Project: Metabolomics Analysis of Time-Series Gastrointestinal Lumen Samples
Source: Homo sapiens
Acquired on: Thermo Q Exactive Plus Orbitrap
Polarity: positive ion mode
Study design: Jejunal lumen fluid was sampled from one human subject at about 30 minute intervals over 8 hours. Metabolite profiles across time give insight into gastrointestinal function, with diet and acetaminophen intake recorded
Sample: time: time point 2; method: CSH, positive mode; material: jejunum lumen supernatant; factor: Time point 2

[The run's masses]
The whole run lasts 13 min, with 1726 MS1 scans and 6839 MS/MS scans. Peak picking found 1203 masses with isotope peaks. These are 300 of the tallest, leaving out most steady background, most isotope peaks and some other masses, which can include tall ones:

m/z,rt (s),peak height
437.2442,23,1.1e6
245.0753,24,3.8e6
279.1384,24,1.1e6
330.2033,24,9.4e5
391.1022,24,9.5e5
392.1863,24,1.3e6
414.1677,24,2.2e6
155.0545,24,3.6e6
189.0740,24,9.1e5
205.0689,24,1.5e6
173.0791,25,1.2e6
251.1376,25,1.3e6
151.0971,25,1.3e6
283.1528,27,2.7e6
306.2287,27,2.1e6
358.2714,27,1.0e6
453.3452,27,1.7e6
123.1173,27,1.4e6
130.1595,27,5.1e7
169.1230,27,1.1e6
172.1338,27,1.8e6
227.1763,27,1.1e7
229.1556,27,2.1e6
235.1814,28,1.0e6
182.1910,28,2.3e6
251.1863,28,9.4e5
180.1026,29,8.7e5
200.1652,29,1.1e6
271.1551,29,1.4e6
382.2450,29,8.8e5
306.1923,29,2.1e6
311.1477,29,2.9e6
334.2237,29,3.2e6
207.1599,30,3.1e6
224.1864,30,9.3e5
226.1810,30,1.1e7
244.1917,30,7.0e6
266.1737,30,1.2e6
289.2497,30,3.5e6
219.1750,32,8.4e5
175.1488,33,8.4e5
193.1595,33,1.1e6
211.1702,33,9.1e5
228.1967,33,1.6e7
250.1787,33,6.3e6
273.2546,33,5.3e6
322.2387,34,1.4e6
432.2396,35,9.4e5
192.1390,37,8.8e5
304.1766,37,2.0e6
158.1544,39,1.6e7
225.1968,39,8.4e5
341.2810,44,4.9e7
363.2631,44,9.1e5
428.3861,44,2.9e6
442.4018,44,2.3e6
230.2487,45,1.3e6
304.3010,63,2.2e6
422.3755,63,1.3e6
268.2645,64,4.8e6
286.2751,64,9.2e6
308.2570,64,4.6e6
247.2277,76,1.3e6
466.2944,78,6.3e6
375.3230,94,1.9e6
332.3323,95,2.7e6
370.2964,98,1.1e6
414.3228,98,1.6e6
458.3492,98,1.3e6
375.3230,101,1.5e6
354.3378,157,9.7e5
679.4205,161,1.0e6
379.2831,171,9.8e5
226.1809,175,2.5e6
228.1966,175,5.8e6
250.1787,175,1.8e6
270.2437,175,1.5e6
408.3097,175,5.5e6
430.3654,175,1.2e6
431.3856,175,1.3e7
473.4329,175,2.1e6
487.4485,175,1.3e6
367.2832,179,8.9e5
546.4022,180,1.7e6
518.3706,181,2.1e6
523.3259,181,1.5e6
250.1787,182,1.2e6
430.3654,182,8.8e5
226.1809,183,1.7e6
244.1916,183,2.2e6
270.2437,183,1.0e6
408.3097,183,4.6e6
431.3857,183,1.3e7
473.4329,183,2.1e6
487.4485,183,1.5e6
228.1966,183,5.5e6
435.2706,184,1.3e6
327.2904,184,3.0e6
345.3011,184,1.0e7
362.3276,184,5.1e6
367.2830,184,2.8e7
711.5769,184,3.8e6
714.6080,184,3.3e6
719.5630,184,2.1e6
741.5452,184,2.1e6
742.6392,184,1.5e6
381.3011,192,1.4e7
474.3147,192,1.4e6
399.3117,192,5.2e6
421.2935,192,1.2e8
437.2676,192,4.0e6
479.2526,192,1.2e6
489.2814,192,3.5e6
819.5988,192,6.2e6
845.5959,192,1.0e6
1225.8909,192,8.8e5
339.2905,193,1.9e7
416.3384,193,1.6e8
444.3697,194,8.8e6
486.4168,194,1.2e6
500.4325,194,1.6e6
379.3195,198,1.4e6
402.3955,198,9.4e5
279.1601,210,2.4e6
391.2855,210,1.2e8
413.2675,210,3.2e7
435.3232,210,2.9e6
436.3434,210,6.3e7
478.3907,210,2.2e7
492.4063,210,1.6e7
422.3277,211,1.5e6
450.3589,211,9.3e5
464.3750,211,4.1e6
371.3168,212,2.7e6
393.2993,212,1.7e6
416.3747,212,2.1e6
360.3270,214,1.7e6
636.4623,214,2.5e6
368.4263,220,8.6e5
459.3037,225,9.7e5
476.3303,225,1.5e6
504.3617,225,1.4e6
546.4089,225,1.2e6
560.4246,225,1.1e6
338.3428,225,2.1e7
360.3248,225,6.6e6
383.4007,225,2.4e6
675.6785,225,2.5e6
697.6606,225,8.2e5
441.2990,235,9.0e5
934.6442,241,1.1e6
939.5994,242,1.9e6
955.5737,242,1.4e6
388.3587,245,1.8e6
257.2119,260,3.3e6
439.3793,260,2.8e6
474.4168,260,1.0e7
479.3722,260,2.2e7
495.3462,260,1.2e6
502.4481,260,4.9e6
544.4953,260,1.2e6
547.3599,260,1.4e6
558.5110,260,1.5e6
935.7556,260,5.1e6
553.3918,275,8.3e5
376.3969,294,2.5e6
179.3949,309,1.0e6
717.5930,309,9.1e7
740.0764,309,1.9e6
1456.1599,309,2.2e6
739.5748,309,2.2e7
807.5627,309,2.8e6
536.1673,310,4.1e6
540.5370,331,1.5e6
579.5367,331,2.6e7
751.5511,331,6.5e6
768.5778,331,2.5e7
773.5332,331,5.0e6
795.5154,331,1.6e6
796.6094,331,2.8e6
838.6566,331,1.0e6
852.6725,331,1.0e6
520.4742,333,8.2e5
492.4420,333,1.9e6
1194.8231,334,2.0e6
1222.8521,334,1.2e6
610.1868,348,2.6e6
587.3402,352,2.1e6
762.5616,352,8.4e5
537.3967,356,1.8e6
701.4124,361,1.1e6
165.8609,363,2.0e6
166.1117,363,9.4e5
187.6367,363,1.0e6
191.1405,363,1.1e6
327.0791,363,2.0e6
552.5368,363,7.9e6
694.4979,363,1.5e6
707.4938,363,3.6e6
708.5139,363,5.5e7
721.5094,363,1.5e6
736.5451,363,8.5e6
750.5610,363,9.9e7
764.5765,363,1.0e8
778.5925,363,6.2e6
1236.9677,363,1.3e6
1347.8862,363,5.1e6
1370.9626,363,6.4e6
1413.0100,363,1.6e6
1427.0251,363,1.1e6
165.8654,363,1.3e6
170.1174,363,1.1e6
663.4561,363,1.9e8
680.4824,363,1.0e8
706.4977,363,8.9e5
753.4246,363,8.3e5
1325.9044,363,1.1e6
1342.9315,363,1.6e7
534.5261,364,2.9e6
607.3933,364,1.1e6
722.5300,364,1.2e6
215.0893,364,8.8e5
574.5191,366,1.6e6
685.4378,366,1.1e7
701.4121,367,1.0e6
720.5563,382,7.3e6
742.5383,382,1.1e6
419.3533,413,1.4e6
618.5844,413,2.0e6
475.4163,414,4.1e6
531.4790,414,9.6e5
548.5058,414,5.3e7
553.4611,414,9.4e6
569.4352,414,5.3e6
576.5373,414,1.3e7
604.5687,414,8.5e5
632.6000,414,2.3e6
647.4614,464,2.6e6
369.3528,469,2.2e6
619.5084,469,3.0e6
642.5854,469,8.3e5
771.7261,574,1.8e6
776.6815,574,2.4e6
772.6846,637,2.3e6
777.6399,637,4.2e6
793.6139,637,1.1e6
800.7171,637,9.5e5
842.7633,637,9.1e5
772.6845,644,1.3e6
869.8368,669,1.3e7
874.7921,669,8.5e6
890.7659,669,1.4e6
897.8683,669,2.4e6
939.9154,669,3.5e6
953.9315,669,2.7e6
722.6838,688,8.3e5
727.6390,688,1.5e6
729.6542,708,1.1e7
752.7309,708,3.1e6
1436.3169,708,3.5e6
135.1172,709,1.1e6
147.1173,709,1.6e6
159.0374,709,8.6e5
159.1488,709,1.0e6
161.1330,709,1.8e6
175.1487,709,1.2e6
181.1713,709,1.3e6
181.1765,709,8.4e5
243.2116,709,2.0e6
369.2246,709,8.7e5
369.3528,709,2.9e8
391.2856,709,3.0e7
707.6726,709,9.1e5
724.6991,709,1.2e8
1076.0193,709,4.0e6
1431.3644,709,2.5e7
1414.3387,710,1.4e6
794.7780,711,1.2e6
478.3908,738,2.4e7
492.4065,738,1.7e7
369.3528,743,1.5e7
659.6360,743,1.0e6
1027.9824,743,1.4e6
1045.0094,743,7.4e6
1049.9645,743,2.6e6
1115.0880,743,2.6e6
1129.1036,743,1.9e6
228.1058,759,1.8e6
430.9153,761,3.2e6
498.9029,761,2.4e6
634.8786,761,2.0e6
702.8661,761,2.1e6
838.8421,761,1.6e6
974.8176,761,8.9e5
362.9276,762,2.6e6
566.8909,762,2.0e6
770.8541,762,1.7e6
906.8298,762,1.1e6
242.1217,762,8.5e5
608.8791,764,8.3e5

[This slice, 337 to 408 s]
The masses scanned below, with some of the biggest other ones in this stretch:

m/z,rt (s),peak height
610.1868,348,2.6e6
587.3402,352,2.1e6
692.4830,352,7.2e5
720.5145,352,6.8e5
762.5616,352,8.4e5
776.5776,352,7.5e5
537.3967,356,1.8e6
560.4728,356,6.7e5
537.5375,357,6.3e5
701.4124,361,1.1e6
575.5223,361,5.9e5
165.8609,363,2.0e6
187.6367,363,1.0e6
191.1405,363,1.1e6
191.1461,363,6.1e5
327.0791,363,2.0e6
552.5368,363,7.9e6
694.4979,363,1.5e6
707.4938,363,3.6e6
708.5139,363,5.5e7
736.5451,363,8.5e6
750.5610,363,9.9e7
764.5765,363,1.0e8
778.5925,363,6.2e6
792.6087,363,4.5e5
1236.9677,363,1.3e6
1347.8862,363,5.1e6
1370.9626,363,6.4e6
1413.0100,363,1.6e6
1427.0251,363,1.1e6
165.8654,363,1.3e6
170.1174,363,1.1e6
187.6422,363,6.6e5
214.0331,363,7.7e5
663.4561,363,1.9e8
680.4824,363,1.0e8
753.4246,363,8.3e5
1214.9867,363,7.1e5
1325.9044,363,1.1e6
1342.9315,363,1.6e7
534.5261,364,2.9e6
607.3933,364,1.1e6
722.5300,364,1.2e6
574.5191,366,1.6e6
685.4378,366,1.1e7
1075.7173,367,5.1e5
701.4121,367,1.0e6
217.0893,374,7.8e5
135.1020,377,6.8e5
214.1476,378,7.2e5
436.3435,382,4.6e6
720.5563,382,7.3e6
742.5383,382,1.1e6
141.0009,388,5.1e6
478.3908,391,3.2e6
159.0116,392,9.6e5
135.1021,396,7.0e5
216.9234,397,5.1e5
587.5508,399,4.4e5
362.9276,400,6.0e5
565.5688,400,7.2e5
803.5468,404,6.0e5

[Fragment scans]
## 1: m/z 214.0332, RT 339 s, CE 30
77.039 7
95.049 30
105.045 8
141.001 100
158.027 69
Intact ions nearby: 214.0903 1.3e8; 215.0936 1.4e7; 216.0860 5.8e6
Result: Formula: undetermined. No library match. The spectrum may be mixed.

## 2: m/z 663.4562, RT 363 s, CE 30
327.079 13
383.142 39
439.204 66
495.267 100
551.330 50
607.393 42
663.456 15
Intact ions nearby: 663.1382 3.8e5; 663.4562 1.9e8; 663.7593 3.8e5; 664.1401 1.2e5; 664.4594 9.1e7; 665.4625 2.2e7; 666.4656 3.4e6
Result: [M+H]+ of Tris(2,4-di-tert-butylphenyl)phosphate (C42H63O4P); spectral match. CC(C)(C)c1ccc(OP(=O)(Oc2ccc(C(C)(C)C)cc2C(C)(C)C)Oc2ccc(C(C)(C)C)cc2C(C)(C)C)c(C(C)(C)C)c1.
Fragment ions:
  383.142 = C22H24O4P+
  439.204 = C26H32O4P+
  495.267 = C30H40O4P+
  551.330 = C34H48O4P+
  607.393 = C38H56O4P+ (C4H8 lost)
  663.456 = precursor

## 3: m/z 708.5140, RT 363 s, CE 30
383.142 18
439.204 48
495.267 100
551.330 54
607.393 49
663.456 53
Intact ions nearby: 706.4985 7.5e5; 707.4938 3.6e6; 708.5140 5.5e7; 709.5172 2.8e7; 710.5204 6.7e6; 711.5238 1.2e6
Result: Mass differences fit C2H7N to 663.456. Candidate ion formulas, none certain: C44H71NO4P+ 0.33. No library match.

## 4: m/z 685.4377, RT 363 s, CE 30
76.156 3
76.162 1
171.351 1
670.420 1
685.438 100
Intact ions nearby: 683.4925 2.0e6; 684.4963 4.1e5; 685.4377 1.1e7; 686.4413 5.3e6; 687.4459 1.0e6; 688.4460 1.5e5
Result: The ion is C42H63NaO4P+. Another ion of the same compound would help confirm this.

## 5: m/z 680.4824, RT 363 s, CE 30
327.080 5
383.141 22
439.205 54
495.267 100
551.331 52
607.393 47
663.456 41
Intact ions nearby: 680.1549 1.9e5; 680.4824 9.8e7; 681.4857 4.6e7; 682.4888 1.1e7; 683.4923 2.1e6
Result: Elutes with scan 2, and the two masses fit one molecule, C42H63O4P, as [M+H]+ there and [M+NH4]+ here. [M+NH4]+ of C42H63O4P, probably Tris(2,4-di-tert-butylphenyl)phosphate, CC(C)(C)c1ccc(OP(=O)(Oc2ccc(C(C)(C)C)cc2C(C)(C)C)Oc2ccc(C(C)(C)C)cc2C(C)(C)C)c(C(C)(C)C)c1. (p = 0.84).
Ranked candidates for C42H63O4P [M+NH4]+:
  84% Tris(2,4-di-tert-butylphenyl)phosphate, CC(C)(C)c1ccc(OP(=O)(Oc2ccc(C(C)(C)C)cc2C(C)(C)C)Oc2ccc(C(C)(C)C)cc2C(C)(C)C)c(C(C)(C)C)c1
  16% other
Fragment ions:
  327.080 = C18H16O4P+
  383.141 = C22H24O4P+
  439.205 = C26H32O4P+
  495.267 = C30H40O4P+
  551.331 = C34H48O4P+
  607.393 = C38H56O4P+ (C4H11N lost)
  663.456 = C42H64O4P+ (NH3 lost)

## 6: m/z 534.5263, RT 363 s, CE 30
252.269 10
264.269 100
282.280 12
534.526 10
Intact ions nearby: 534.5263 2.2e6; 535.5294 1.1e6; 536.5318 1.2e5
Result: Lipid: Cer 18:1;O2/17:0 (C35H69NO3, [M+H-H2O]+).
Fragment ions:
  252.269 = C17H34N+
  264.269 = C18H34N+
  282.280 = C18H36NO+
  534.526 = precursor

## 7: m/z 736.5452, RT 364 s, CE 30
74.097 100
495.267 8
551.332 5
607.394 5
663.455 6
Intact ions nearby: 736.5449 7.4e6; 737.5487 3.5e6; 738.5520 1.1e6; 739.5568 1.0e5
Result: Low-mass fragments fit 74.097 C4H12N+. Candidate ion formulas, none certain: C46H75NO4P+ 0.38. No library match.

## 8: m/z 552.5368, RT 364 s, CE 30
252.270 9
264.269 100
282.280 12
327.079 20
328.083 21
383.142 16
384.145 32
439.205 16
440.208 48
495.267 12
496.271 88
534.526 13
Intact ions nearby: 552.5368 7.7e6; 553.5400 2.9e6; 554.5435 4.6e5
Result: Comes out with scan 6, and the two masses fit one molecule, C35H69NO3, as [M+H-H2O]+ there and [M+H]+ here. Cer 18:1;O2/17:0, C35H69NO3, [M+H]+; ceramide by its class-specific fragments.
Fragment ions:
  252.270 = C17H34N+
  264.269 = C18H34N+
  282.280 = C18H36NO+
  534.526 = C35H68NO2+ (H2O lost)

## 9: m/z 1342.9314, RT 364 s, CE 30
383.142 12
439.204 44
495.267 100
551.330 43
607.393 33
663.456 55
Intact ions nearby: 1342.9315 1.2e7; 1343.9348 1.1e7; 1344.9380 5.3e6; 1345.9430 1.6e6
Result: Elutes with scan 2, and the two masses fit one molecule, C42H63O4P, as [M+H]+ there and [2M+NH4]+ here. That would make the ion C84H130NO8P2+.
Fragment ions:
  383.142 = C22H24O4P+
  439.204 = C26H32O4P+
  495.267 = C30H40O4P+

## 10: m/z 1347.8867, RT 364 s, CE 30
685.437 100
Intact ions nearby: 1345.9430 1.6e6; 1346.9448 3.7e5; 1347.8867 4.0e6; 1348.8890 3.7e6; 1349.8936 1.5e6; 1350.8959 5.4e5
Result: Appears at about the same time as scan 2, and together they fit one molecule, C42H63O4P, as [M+H]+ there and [2M+Na]+ here. The ion is then C84H126NaO8P2+.

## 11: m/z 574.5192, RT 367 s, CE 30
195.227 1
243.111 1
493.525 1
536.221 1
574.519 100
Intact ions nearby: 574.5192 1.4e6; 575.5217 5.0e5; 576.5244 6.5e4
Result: The ion is C35H69NNaO3+. Another ion of the same compound would help confirm this.

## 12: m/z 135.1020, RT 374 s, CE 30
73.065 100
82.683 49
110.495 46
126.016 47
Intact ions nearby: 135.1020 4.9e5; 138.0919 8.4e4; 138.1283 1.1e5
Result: The ion is C6H15O3+. A better scan would help confirm this. Much of the strong signal is not assigned to this ion.

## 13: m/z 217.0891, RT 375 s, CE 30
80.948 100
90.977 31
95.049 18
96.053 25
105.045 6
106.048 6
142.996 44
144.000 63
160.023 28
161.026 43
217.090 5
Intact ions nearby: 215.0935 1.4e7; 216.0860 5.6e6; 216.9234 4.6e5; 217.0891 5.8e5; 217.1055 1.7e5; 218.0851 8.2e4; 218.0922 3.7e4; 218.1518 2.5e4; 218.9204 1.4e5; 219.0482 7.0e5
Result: Mass differences fit C4H8 to 161.026. Low-mass fragments fit 95.049 C6H7O+. Formula: undetermined. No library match. The spectrum may be mixed.

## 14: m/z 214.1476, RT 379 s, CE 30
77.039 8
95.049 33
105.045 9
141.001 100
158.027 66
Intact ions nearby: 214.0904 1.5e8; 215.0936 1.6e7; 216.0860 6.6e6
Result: Formula: undetermined. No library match. The spectrum may be mixed.

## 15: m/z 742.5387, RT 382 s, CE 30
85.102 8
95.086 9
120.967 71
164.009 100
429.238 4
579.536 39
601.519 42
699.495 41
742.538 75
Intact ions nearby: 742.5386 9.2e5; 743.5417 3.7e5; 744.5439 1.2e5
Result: Tentatively the lipid PE 34:0 (C39H78NO8P, [M+Na]+). (p = 0.59).
Fragment ions:
  85.102 = C6H13+
  95.086 = C7H11+
  164.009 = C2H8NNaO4P+
  429.238 = C20H39NaO6P+
  579.536 = C37H71O4+
  601.519 = C37H70NaO4+
  699.495 = C37H73NaO8P+ (C2H5N lost)
  742.538 = precursor

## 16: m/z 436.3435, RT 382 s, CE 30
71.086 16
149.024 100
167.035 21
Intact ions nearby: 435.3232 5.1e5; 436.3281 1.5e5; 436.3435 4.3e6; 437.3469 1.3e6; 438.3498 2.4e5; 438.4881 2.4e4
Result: Likely formula C26H42O4 ([M+NH4]+, ion C26H46NO4+). (p = 0.93).
Ranked candidates for C26H42O4 [M+NH4]+:
  11% Dinonyl phthalate, CCCCCCCCCOC(=O)c1ccccc1C(=O)OCCCCCCCCC
  5% Octyl decyl phthalate, CCCCCCCCCCOC(=O)c1ccccc1C(=O)OCCCCCCCC
  4% 1-O-heptyl 2-O-undecyl benzene-1,2-dicarboxylate, CCCCCCCCCCCOC(=O)c1ccccc1C(=O)OCCCCCCC
  3% bis(2-ethylheptyl) benzene-1,2-dicarboxylate, CCCCCC(CC)COC(=O)c1ccccc1C(=O)OCC(CC)CCCCC
  77% other
Fragment ions:
  71.086 = C5H11+
  149.024 = C8H5O3+
  167.035 = C8H7O4+

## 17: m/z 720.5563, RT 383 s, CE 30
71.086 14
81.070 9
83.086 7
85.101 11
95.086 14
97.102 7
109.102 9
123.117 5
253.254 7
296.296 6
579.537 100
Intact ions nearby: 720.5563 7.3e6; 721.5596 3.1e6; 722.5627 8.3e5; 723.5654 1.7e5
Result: Elutes with scan 15, and the two masses fit one molecule, C39H78NO8P, as [M+Na]+ there and [M+H]+ here. Fragments are those of a phosphatidylethanolamine. Mass fits PE 34:0, C39H78NO8P, as [M+H]+.
Fragment ions:
  71.086 = C5H11+
  81.070 = C6H9+
  83.086 = C6H11+
  85.101 = C6H13+
  95.086 = C7H11+
  97.102 = C7H13+
  109.102 = C8H13+
  123.117 = C9H15+
  253.254 = C17H33O+
  296.296 = C19H38NO+
  579.537 = C37H71O4+

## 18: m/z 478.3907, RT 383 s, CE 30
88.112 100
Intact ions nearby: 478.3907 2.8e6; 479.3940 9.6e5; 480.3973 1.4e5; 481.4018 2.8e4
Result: Tentative composition C29H52NO4+. (p = 0.81).
Fragment ions:
  88.112 = C5H14N+

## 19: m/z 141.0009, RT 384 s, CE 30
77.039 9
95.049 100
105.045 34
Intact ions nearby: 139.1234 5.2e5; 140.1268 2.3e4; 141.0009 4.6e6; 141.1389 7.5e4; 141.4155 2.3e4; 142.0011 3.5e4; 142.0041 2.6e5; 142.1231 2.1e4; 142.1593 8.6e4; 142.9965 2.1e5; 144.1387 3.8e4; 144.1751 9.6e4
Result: The ion is C6H5O2S+. Much of the strong signal is not assigned to this ion.

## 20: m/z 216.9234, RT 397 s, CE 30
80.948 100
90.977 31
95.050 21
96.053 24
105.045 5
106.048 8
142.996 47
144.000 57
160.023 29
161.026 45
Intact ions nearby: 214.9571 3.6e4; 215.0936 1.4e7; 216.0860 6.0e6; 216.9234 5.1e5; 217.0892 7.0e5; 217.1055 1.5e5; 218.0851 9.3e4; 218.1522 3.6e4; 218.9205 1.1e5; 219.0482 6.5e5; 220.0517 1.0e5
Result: Reads as salt cluster ion (C2O2ClF3Na3+). (p = 0.97) The spectrum may be mixed.

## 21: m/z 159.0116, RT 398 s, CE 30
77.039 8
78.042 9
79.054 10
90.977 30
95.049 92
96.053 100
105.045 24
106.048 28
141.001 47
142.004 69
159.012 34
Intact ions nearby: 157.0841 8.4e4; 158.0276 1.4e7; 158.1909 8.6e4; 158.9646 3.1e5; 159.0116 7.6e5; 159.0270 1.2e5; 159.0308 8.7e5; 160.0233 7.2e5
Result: The ion is C6H7O3S+. Much of the strong signal is not assigned to this ion. The spectrum may be mixed.

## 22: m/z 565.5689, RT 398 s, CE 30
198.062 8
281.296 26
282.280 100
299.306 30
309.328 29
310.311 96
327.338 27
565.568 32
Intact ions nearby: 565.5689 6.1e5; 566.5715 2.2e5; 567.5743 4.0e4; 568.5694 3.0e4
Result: Likely N-[2-(hexadecanoylamino)ethyl]octadecanamide, CCCCCCCCCCCCCCCCCC(=O)NCCNC(=O)CCCCCCCCCCCCCCC or a close isomer (C36H72N2O2, [M+H]+). (p = 0.73).
Fragment ions:
  281.296 = C18H37N2+
  282.280 = C18H36NO+
  299.306 = C18H39N2O+
  309.328 = C20H41N2+
  310.311 = C20H40NO+
  327.338 = C20H43N2O+
  565.568 = precursor

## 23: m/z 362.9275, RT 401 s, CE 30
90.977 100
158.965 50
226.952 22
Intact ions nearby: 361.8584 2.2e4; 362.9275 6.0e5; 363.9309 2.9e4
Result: Reads as salt cluster ion. (p = 0.80)

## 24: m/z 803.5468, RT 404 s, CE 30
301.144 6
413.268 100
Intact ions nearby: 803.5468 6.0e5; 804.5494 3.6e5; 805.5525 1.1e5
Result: Tentative composition C48H76NaO8+. (p = 0.71).
Fragment ions:
  301.144 = C18H21O4+
  413.268 = C24H38NaO4+

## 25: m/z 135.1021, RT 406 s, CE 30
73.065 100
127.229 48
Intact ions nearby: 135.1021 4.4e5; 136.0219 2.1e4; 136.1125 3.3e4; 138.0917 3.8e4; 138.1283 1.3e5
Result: Likely formula C6H14O3 ([M+H]+, ion C6H15O3+). A better scan would help confirm this. (p = 0.80).
Ranked candidates for C6H14O3 [M+H]+:
  28% 2-(2-Ethoxyethoxy)ethanol, CCOCCOCCO
  4% 1-methoxy-2-(methoxymethoxy)propane, COCOC(C)COC
  68% other
Fragment ions:
  73.065 = C4H9O+ (C2H6O2 lost)

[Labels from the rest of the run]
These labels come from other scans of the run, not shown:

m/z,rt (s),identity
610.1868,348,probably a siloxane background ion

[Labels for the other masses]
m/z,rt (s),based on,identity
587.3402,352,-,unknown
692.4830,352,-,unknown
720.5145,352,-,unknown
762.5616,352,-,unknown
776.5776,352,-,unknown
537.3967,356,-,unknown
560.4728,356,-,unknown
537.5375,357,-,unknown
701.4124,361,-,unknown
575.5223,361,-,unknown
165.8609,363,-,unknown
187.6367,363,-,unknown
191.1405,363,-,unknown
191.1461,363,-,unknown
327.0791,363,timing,"probably an in-source fragment of the molecule that gives 663.4561 (putatively Tris(2,4-di-tert-butylphenyl)phosphate), usually a lab contaminant"
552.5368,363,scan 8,"Cer 18:1;O2/17:0, C35H69NO3 [M+H]+"
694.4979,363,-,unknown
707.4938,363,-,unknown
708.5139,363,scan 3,unknown
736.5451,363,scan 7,unknown
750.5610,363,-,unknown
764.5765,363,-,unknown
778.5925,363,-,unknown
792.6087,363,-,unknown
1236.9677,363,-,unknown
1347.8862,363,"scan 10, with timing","probably [2M+Na]+ of the molecule that gives 663.4561 (putatively Tris(2,4-di-tert-butylphenyl)phosphate), usually a lab contaminant"
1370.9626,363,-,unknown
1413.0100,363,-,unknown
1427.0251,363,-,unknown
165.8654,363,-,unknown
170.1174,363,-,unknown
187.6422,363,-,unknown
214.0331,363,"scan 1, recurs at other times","unknown (perhaps background, or a peak's tail)"
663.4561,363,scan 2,"putatively Tris(2,4-di-tert-butylphenyl)phosphate, C42H63O4P [M+H]+, usually a lab contaminant"
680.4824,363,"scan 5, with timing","probably [M+NH4]+ of the molecule that gives 663.4561 (putatively Tris(2,4-di-tert-butylphenyl)phosphate), usually a lab contaminant"
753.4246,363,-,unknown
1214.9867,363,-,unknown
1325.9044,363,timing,"probably [2M+H]+ of the molecule that gives 663.4561 (putatively Tris(2,4-di-tert-butylphenyl)phosphate), usually a lab contaminant"
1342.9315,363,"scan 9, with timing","probably [2M+NH4]+ of the molecule that gives 663.4561 (putatively Tris(2,4-di-tert-butylphenyl)phosphate), usually a lab contaminant"
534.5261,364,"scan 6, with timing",probably [M+H-H2O]+ of the molecule that gives 552.5368 (Cer 18:1;O2/17:0)
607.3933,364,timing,"probably an in-source fragment of the molecule that gives 663.4561 (putatively Tris(2,4-di-tert-butylphenyl)phosphate), usually a lab contaminant"
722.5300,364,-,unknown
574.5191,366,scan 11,probably C35H69NNaO3+
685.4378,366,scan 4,probably C42H63NaO4P+
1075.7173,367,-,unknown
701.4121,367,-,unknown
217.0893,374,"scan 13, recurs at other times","unknown (perhaps background, or a peak's tail)"
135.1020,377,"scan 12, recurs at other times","probably C6H15O3+ (the spectrum may be mixed) (perhaps background, or a peak's tail)"
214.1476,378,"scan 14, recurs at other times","unknown (perhaps background, or a peak's tail)"
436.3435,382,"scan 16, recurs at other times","probably C26H42O4 [M+NH4]+ (perhaps background, or a peak's tail)"
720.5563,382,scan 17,"PE 34:0, C39H78NO8P [M+H]+"
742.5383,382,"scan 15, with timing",probably [M+Na]+ of the molecule that gives 720.5563 (PE 34:0)
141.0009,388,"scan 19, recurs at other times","probably C6H5O2S+ (the spectrum may be mixed) (perhaps background, or a peak's tail)"
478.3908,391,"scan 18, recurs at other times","tentatively C29H52NO4+ (perhaps background, or a peak's tail)"
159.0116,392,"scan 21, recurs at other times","probably C6H7O3S+ (the spectrum may be mixed) (perhaps background, or a peak's tail)"
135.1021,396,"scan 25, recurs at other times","probably C6H14O3 [M+H]+ (perhaps background, or a peak's tail)"
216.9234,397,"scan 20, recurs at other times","probably a salt cluster ion (perhaps background, or a peak's tail)"
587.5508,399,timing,"probably [M+Na]+ of the molecule that gives 565.5688 (likely N-[2-(hexadecanoylamino)ethyl]octadecanamide or an isomer), usually a lab contaminant"
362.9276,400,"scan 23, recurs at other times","probably a salt cluster ion (perhaps background, or a peak's tail)"
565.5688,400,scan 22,"likely N-[2-(hexadecanoylamino)ethyl]octadecanamide or an isomer, C36H72N2O2 [M+H]+, usually a lab contaminant"
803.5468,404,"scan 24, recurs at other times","tentatively C48H76NaO8+ (perhaps background, or a peak's tail)"

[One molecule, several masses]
- At 363 s, 2 masses probably come from one molecule, Cer 18:1;O2/17:0 (C35H69NO3): 552.5368 [M+H]+ and 534.5261 [M+H-H2O]+.
- At 363 s, 7 masses probably come from one molecule, putatively Tris(2,4-di-tert-butylphenyl)phosphate (C42H63O4P), usually a lab contaminant: 663.4561 [M+H]+, 680.4824 [M+NH4]+, 1325.9044 [2M+H]+, 1347.8862 [2M+Na]+, 1342.9315 [2M+NH4]+, 327.0791 fragment and 607.3933 fragment.
- At 382 s, 2 masses probably come from one molecule, PE 34:0 (C39H78NO8P): 720.5563 [M+H]+ and 742.5383 [M+Na]+.
- At 400 s, 2 masses probably come from one molecule, likely N-[2-(hexadecanoylamino)ethyl]octadecanamide or an isomer (C36H72N2O2), usually a lab contaminant: 565.5688 [M+H]+ and 587.5508 [M+Na]+.